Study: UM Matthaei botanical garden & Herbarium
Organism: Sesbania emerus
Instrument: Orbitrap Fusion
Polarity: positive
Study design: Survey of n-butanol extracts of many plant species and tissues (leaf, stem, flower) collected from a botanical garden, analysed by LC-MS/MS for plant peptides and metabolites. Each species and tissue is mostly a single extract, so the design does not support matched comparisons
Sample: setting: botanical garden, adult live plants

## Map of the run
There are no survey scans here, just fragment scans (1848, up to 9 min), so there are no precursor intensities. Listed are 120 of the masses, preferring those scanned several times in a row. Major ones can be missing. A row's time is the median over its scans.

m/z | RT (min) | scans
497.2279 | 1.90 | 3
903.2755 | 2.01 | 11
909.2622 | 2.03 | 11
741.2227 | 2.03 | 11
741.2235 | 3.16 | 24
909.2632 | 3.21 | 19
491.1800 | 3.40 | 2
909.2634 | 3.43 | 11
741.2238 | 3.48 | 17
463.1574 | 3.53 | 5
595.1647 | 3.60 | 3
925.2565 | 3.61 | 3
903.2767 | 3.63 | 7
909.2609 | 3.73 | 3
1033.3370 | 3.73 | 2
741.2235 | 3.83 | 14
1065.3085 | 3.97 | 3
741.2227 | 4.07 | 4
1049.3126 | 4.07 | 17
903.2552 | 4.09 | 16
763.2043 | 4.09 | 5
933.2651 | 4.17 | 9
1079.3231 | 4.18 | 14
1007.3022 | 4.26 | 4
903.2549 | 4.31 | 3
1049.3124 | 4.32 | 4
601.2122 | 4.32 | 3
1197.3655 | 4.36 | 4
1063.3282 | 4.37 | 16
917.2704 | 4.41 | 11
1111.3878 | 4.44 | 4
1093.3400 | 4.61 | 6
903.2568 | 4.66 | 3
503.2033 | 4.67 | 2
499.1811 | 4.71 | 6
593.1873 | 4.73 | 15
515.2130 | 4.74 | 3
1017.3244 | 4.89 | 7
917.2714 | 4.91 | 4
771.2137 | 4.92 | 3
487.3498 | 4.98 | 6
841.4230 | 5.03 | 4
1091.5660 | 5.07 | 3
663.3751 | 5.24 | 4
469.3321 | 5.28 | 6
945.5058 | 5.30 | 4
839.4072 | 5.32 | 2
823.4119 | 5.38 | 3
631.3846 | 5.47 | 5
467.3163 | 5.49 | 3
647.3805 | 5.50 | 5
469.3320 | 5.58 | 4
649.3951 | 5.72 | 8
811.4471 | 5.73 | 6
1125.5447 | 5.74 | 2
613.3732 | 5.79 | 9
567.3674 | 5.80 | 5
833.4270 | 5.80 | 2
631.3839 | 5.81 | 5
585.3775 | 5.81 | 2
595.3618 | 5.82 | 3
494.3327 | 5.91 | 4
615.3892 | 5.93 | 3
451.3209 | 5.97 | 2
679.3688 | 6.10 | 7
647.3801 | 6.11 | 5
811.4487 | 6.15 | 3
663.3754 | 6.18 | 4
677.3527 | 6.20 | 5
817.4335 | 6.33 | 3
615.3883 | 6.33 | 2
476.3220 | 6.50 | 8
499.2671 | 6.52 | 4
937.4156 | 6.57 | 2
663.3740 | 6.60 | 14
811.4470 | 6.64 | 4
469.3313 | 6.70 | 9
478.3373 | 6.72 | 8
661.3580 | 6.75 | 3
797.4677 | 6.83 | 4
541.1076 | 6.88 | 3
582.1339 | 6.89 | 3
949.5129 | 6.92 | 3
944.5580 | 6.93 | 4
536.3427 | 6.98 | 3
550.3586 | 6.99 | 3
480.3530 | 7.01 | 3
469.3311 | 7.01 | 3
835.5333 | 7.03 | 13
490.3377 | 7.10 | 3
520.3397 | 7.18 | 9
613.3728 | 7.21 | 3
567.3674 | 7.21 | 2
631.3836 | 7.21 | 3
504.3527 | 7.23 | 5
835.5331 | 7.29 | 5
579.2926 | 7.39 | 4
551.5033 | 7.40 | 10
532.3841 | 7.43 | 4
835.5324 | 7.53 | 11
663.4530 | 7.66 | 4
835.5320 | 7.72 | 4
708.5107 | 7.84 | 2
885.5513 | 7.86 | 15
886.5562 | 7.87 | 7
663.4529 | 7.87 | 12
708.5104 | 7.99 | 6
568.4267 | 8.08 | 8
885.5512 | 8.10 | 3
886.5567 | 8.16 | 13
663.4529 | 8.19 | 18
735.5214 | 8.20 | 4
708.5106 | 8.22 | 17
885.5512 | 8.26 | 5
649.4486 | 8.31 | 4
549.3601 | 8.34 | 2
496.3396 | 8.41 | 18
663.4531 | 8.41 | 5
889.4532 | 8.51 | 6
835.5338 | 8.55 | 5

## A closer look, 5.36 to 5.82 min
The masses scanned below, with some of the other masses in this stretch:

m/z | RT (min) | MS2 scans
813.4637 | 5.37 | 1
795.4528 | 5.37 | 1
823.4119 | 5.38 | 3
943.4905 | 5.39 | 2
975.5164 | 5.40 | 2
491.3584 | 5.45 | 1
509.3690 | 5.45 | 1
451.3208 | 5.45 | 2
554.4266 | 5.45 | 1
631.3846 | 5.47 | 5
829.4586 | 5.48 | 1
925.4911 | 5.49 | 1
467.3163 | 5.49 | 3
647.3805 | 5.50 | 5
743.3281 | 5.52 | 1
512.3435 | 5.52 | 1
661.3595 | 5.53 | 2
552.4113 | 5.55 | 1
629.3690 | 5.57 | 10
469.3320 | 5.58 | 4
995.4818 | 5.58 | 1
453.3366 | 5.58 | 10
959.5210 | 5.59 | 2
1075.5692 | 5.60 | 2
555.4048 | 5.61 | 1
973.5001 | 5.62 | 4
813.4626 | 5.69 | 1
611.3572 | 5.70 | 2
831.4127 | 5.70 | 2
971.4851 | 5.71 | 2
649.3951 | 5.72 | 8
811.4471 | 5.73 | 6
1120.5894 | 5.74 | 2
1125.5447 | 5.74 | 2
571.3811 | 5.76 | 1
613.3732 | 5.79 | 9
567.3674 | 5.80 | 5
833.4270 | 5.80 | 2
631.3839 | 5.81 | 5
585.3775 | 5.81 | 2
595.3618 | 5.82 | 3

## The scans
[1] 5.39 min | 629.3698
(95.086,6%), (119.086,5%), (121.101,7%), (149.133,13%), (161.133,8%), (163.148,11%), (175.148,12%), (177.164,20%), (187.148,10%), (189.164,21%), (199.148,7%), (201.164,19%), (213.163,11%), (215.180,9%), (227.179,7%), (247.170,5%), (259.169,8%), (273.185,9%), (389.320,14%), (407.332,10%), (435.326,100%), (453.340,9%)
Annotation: Peaks explained: 435.326 C30H43O2+, 389.320 C29H41+, 201.164 C15H21+, 189.164 C14H21+, 177.164 C13H21+, 149.133 C11H17+. Ion formula probably C36H53O9+.

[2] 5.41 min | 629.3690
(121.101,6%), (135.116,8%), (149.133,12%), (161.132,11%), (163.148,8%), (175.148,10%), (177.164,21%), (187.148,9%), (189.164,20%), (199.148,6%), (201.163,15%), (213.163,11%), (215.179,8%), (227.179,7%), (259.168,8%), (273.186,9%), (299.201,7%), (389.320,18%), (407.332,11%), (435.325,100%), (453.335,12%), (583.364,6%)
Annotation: Assigned product ions: 435.325 C30H43O2+, 389.320 C29H41+, 201.163 C15H21+, 189.164 C14H21+, 177.164 C13H21+, 149.133 C11H17+. Ion formula probably C36H53O9+.

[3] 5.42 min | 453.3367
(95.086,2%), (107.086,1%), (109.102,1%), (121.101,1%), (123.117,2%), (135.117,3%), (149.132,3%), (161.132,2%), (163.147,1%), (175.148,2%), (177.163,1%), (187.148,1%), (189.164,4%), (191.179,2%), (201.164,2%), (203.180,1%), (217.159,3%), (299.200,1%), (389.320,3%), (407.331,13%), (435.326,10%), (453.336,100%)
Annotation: Peaks explained: 435.326 C30H43O2+, 407.331 C29H43O+, 189.164 C14H21+. The ion is C30H45O3+. Class: Prenol lipids. Possibly formed in the source.

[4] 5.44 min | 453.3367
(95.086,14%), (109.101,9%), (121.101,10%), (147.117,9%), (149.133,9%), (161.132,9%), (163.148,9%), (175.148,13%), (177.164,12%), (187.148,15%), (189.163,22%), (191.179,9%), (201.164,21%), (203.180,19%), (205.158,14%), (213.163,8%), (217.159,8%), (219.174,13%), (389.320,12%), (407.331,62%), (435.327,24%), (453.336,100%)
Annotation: Fragment formulas: 435.327 C30H43O2+, 407.331 C29H43O+, 189.163 C14H21+. The ion is C30H45O3+. Possibly formed in the source.

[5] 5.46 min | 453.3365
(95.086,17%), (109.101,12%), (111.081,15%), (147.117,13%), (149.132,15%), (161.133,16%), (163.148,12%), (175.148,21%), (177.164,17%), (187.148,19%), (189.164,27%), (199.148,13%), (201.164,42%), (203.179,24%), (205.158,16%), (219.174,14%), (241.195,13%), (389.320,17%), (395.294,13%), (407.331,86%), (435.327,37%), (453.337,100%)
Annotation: The ion is C30H45O3+. Class: Prenol lipids. Possibly formed in the source.

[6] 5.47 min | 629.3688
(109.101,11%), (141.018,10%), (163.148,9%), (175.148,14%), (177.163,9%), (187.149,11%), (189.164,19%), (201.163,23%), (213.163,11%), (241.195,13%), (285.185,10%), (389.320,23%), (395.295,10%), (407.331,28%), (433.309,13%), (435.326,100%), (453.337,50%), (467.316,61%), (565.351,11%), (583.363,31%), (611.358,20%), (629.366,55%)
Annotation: Losses from the precursor: H2O to 611.358, CH2O2 to 583.363, C6H10O5 to 467.316, C6H8O6 to 453.337. Ion formula probably C36H53O9+. A better scan would help confirm this.

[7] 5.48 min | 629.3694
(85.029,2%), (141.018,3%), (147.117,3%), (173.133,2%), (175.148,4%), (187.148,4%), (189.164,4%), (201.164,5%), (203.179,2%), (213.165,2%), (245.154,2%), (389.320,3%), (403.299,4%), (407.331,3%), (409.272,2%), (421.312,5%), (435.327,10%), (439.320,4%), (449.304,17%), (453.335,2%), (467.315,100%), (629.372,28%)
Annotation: Losses from the precursor: C6H10O5 to 467.315. Fragments: 467.315 C30H43O4+, 449.304 C30H41O3+. Ion formula probably C36H53O9+.

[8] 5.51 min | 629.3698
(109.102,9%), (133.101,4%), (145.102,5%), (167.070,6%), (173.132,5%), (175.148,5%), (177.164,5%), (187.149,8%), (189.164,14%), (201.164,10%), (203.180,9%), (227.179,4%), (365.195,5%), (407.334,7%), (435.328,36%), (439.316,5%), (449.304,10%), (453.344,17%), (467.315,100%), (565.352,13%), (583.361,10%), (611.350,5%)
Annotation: Ion formula probably C36H53O9+. A better scan would help confirm this.

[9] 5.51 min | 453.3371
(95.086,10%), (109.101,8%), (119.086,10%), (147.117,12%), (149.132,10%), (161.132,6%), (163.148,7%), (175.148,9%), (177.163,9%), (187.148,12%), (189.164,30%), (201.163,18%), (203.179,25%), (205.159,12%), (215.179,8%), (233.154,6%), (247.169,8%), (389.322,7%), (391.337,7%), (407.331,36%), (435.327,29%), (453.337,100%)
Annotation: Fragment formulas: 435.327 C30H43O2+, 407.331 C29H43O+, 203.179 C15H23+, 201.163 C15H21+, 189.164 C14H21+, 187.148 C14H19+. The ion is C30H45O3+. Class: Prenol lipids. Possibly formed in the source.

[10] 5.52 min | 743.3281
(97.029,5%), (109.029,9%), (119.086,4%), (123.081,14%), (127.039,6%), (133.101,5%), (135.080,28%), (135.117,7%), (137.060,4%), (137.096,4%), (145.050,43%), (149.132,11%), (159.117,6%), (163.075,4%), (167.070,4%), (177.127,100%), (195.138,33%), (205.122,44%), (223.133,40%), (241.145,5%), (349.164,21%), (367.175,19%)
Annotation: Formula candidates: C39H51O14+, score 0.62. Top candidate: [M+H]+ of C39H50O14. Assuming C39H51O14+: assigned ions: 223.133 C13H19O3+, 205.122 C13H17O2+, 177.127 C12H17O+, 145.050 C6H9O4+. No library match.

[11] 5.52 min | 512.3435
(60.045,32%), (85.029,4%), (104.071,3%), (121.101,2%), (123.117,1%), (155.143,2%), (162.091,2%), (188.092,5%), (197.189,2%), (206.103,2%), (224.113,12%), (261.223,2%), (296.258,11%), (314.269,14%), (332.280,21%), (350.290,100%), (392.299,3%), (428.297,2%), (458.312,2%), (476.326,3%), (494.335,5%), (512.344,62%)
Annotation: Assigned ions: 350.290 C18H40NO5+, 332.280 C18H38NO4+, 314.269 C18H36NO3+, 224.113 C8H18NO6+, 188.092 C8H14NO4+, 60.045 C2H6NO+. Ion C24H50NO10+, likely [M+H]+ of C24H49NO10; structure open.

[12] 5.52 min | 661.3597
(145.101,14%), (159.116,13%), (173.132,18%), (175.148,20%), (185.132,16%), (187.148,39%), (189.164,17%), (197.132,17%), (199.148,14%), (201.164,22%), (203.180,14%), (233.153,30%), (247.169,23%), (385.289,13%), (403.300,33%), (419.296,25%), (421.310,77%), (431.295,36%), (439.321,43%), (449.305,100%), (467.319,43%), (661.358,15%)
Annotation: Fragment formulas: 449.305 C30H41O3+, 439.321 C29H43O3+, 431.295 C30H39O2+, 421.310 C29H41O2+, 403.300 C29H39O+, 187.148 C14H19+. Ion formula probably C36H53O11+.

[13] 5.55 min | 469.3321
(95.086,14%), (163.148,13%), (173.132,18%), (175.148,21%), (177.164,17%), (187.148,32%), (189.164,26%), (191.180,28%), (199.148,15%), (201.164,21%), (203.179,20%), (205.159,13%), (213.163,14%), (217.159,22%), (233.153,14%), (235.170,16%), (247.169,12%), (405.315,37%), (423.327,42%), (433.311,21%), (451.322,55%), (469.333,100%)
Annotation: Peaks explained: 451.322 C30H43O3+, 423.327 C29H43O2+. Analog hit: Asiatic Acid | CC1CCC2(C(=O)O)CCC3(C)C(=CCC4C5(C)CC(O)C(O)C(C)(CO)C5CCC43C)C2C1C | [M+H-H2O]+ | delta -2.0157 | -H2. Ion formula C30H45O4+. The formula is firmer than the structure.

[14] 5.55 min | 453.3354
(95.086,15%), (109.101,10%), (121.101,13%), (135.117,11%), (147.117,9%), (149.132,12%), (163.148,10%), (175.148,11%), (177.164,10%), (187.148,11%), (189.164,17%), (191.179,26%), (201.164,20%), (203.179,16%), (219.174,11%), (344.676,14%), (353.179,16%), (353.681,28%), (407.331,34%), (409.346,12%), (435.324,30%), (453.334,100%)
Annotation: Assigned product ions: 435.324 C30H43O2+, 407.331 C29H43O+. The ion is C30H45O3+. Class: Prenol lipids. Possibly formed in the source.

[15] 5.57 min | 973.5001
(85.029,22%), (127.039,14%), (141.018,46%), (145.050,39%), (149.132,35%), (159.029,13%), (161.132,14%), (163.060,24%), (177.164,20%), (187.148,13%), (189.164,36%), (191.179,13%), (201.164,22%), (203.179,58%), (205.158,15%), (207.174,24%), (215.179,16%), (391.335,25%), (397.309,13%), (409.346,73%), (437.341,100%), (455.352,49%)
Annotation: Fragment formulas: 437.341 C30H45O2+, 409.346 C29H45O+. [M+H]+ of C48H76O20; a weak lead is CC1(C)CCC2(C(=O)OC3OC(CO)C(O)C(O)C3O)CCC3(C)C(=CCC4C5(C)CCC(OC6OC(CO)C(O)C(OC7OC(C(=O)O)C(O)C(O)C7O)C6O)C(C)(CO)C5CCC43C)C2C1 or something close to it. Class: Prenol lipids.

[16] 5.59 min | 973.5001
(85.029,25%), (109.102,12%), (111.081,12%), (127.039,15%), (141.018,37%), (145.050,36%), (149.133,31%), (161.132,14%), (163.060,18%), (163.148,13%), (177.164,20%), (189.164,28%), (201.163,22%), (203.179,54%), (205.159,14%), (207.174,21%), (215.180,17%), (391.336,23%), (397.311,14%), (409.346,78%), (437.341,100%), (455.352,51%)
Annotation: Assigned product ions: 437.341 C30H45O2+, 409.346 C29H45O+, 203.179 C15H23+. [M+H]+ of C48H76O20; a weak lead is CC1(C)CCC2(C(=O)OC3OC(CO)C(O)C(O)C3O)CCC3(C)C(=CCC4C5(C)CCC(OC6OC(CO)C(O)C(OC7OC(C(=O)O)C(O)C(O)C7O)C6O)C(C)(CO)C5CCC43C)C2C1 or something close to it. Class: Prenol lipids.

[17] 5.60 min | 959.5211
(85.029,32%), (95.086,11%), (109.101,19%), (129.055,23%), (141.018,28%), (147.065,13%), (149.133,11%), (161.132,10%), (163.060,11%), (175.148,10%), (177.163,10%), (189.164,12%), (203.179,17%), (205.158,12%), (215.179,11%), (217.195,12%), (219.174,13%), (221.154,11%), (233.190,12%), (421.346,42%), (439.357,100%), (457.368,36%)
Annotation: Assigned ions: 439.357 C30H47O2+, 421.346 C30H45O+. Ion C48H79O19+, likely [M+H]+ of C48H78O19; structure open.
Chance of each structure for C48H78O19 [M+H]+:
- 0.20 CC1OC(OC2C(OC3C(OC4CCC5(C)C(CCC6(C)C5CC=C5C7CC(C)(CO)CC(O)C7(C)CCC56C)C4(C)CO)OC(C(=O)O)C(O)C3O)OC(CO)C(O)C2O)C(O)C(O)C1O
- 0.10 soyasaponin A3, CC1OC(OC2C(OC3C(OC4CCC5(C)C(CCC6(C)C5CC=C5C7CC(C)(C)C(O)C(O)C7(C)CCC56C)C4(C)CO)OC(C(=O)O)C(O)C3O)OC(CO)C(O)C2O)C(O)C(O)C1O
- 0.70 something else

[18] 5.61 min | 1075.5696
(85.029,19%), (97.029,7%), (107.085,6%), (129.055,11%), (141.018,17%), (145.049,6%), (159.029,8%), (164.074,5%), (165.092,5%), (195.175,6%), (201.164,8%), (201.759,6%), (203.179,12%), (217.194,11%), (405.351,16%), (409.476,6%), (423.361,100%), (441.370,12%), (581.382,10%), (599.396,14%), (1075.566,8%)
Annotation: Fragments: 423.361 C30H47O+, 85.029 C4H5O2+. [M+H]+ of C53H86O22; probably CC1OC(OC2CC(C)(C)CC3C4=CCC5C6(C)CCC(OC7OC(C(=O)O)C(O)C(O)C7OC7OC(CO)C(O)C(O)C7OC7OCC(O)C(O)C7O)C(C)(CO)C6CCC5(C)C4(C)CCC23C)C(O)C(O)C1O or a near isomer.

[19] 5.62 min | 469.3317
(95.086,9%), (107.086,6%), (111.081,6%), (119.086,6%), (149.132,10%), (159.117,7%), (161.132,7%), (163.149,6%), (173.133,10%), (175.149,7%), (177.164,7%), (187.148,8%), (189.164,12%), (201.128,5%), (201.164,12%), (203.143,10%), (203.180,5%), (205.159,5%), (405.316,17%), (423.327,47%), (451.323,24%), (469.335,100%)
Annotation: Losses from the precursor: H2O to 451.323, CH2O2 to 423.327, CH2O2 + H2O to 405.316. Low-mass fragments fit 173.133 C13H17+, 161.132 C12H17+, 159.117 C12H15+, 149.132 C11H17+, 95.086 C7H11+. No confident formula. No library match.

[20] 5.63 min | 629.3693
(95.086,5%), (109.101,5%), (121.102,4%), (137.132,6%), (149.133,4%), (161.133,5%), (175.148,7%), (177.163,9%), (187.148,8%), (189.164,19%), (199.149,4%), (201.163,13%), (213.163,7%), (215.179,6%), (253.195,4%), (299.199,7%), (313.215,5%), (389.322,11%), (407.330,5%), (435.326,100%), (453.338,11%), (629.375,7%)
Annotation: Assigned product ions: 435.326 C30H43O2+, 201.163 C15H21+, 189.164 C14H21+. Ion formula probably C36H53O9+.

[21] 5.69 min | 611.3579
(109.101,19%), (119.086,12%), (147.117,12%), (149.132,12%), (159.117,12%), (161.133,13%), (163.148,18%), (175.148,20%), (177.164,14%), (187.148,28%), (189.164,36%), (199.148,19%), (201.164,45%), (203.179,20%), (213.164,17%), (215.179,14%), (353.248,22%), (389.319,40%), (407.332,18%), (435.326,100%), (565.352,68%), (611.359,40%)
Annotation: Peaks explained: 565.352 C35H49O6+, 435.326 C30H43O2+, 201.164 C15H21+. The ion is C36H51O8+.

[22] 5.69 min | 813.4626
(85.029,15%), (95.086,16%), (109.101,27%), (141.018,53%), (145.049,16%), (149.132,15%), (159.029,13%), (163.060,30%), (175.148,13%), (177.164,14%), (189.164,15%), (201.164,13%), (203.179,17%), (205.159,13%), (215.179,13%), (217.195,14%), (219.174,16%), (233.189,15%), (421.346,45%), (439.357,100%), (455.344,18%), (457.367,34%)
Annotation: Assigned ions: 439.357 C30H47O2+, 141.018 C6H5O4+. The ion is C42H69O15+.

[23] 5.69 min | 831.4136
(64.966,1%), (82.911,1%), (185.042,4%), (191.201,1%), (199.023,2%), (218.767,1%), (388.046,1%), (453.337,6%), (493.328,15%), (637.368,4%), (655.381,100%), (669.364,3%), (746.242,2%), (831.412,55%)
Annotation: Assigned product ions: 655.381 C36H56NaO9+, 493.328 C30H46NaO4+, 453.337 C30H45O3+. Ion C42H64NaO15+, likely [M+Na]+ of C42H64O15; structure open.

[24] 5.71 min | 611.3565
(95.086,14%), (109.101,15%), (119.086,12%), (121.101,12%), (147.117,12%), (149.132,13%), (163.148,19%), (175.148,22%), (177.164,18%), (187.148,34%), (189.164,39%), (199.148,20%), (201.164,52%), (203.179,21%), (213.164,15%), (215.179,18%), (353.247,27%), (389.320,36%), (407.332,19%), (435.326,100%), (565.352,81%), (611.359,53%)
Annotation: The ion is C36H51O8+.

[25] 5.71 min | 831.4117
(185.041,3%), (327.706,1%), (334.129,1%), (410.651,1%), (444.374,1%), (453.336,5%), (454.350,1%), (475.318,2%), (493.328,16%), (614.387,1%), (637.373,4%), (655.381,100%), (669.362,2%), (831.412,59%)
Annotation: Peaks explained: 655.381 C36H56NaO9+, 493.328 C30H46NaO4+, 453.336 C30H45O3+. Ion C42H64NaO15+, likely [M+Na]+ of C42H64O15; structure open.

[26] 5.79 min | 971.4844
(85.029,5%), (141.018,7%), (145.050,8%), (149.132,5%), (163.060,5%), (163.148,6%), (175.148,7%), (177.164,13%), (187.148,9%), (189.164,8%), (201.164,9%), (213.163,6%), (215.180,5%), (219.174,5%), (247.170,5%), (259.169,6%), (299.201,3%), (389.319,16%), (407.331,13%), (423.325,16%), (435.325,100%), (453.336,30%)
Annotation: Assigned product ions: 453.336 C30H45O3+, 435.325 C30H43O2+, 389.319 C29H41+. The ion is C48H75O20+.

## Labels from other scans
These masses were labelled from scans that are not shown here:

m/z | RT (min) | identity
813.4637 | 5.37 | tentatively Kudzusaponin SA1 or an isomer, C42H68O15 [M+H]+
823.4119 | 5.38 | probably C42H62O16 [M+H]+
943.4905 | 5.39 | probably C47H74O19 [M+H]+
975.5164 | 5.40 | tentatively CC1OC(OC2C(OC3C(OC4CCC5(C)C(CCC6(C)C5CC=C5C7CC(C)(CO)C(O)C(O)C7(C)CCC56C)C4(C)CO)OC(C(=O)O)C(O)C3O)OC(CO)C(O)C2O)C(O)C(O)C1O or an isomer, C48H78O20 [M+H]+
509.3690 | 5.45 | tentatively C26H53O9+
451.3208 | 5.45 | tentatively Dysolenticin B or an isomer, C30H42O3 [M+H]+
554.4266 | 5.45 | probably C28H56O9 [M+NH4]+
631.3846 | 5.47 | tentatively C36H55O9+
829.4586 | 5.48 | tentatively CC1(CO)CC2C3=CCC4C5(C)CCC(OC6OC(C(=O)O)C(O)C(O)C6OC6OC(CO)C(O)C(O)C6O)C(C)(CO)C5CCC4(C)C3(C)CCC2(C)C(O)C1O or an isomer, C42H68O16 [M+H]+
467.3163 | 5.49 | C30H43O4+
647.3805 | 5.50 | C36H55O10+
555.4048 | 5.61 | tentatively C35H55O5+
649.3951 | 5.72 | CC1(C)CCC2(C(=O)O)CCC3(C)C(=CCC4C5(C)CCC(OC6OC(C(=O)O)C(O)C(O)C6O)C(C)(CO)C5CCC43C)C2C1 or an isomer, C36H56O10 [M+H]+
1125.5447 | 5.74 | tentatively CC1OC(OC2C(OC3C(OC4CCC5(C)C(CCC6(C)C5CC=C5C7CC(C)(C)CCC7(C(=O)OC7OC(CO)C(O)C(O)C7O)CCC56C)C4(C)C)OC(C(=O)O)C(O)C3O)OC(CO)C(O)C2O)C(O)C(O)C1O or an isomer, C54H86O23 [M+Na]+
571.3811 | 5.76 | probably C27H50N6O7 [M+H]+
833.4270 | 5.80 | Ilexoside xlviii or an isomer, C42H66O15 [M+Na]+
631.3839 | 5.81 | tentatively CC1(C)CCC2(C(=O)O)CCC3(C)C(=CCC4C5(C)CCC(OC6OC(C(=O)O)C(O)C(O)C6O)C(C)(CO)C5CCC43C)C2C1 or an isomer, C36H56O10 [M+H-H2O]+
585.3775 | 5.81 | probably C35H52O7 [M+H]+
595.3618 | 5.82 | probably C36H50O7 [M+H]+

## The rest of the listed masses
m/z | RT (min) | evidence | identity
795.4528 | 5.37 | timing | probably [M+H-H2O]+ of the molecule that gives 813.4637 (tentatively Kudzusaponin SA1 or an isomer)
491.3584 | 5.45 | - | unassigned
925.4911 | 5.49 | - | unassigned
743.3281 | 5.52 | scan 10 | unassigned
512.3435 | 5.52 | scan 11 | probably C24H49NO10 [M+H]+
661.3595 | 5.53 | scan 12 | tentatively C36H53O11+
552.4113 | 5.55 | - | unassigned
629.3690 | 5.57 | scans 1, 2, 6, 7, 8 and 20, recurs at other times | tentatively C36H53O9+ (perhaps background, or a peak's tail)
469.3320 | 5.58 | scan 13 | C30H45O4+
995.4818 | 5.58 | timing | probably [M+Na]+ of the molecule that gives 973.5001 (C48H76O20)
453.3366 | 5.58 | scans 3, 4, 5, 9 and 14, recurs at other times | C30H45O3+ (perhaps background, or a peak's tail)
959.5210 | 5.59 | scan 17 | probably C48H78O19 [M+H]+
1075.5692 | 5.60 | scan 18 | likely CC1OC(OC2CC(C)(C)CC3C4=CCC5C6(C)CCC(OC7OC(C(=O)O)C(O)C(O)C7OC7OC(CO)C(O)C(O)C7OC7OCC(O)C(O)C7O)C(C)(CO)C6CCC5(C)C4(C)CCC23C)C(O)C(O)C1O or an isomer, C53H86O22 [M+H]+
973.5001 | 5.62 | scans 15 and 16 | tentatively CC1(C)CCC2(C(=O)OC3OC(CO)C(O)C(O)C3O)CCC3(C)C(=CCC4C5(C)CCC(OC6OC(CO)C(O)C(OC7OC(C(=O)O)C(O)C(O)C7O)C6O)C(C)(CO)C5CCC43C)C2C1 or an isomer, C48H76O20 [M+H]+
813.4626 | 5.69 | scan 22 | C42H69O15+
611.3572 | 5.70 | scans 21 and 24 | C36H51O8+
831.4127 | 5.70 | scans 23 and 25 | probably C42H64O15 [M+Na]+
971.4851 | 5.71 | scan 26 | C48H75O20+
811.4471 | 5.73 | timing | probably [M+H]+ of the molecule that gives 833.4270 (Ilexoside xlviii or an isomer)
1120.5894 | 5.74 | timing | probably [M+NH4]+ of the molecule that gives 1125.5447 (C54H86O23)
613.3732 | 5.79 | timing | probably [M+H-2H2O]+ of the molecule that gives 649.3951 (C36H56O10)
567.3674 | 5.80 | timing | probably [M+H-H2O]+ of the molecule that gives 585.3775 (C35H52O7)

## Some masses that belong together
- At 5.37 min, 2 masses probably come from one molecule, tentatively Kudzusaponin SA1 or an isomer (C42H68O15): 813.4637 [M+H]+ and 795.4528 [M+H-H2O]+.
- At 5.62 min, 2 masses probably come from one molecule, tentatively CC1(C)CCC2(C(=O)OC3OC(CO)C(O)C(O)C3O)CCC3(C)C(=CCC4C5(C)CCC(OC6OC(CO)C(O)C(OC7OC(C(=O)O)C(O)C(O)C7O)C6O)C(C)(CO)C5CCC43C)C2C1 or an isomer (C48H76O20): 973.5001 [M+H]+ and 995.4818 [M+Na]+.
- At 5.72 min, 2 masses probably come from one molecule, CC1(C)CCC2(C(=O)O)CCC3(C)C(=CCC4C5(C)CCC(OC6OC(C(=O)O)C(O)C(O)C6O)C(C)(CO)C5CCC43C)C2C1 or an isomer (C36H56O10): 649.3951 [M+H]+ and 613.3732 [M+H-2H2O]+.
- At 5.74 min, 2 masses probably come from one molecule, tentatively CC1OC(OC2C(OC3C(OC4CCC5(C)C(CCC6(C)C5CC=C5C7CC(C)(C)CCC7(C(=O)OC7OC(CO)C(O)C(O)C7O)CCC56C)C4(C)C)OC(C(=O)O)C(O)C3O)OC(CO)C(O)C2O)C(O)C(O)C1O or an isomer (C54H86O23): 1125.5447 [M+Na]+ and 1120.5894 [M+NH4]+.
- At 5.80 min, 2 masses probably come from one molecule, Ilexoside xlviii or an isomer (C42H66O15): 833.4270 [M+Na]+ and 811.4471 [M+H]+.
- At 5.81 min, 2 masses probably come from one molecule, C35H52O7: 585.3775 [M+H]+ and 567.3674 [M+H-H2O]+.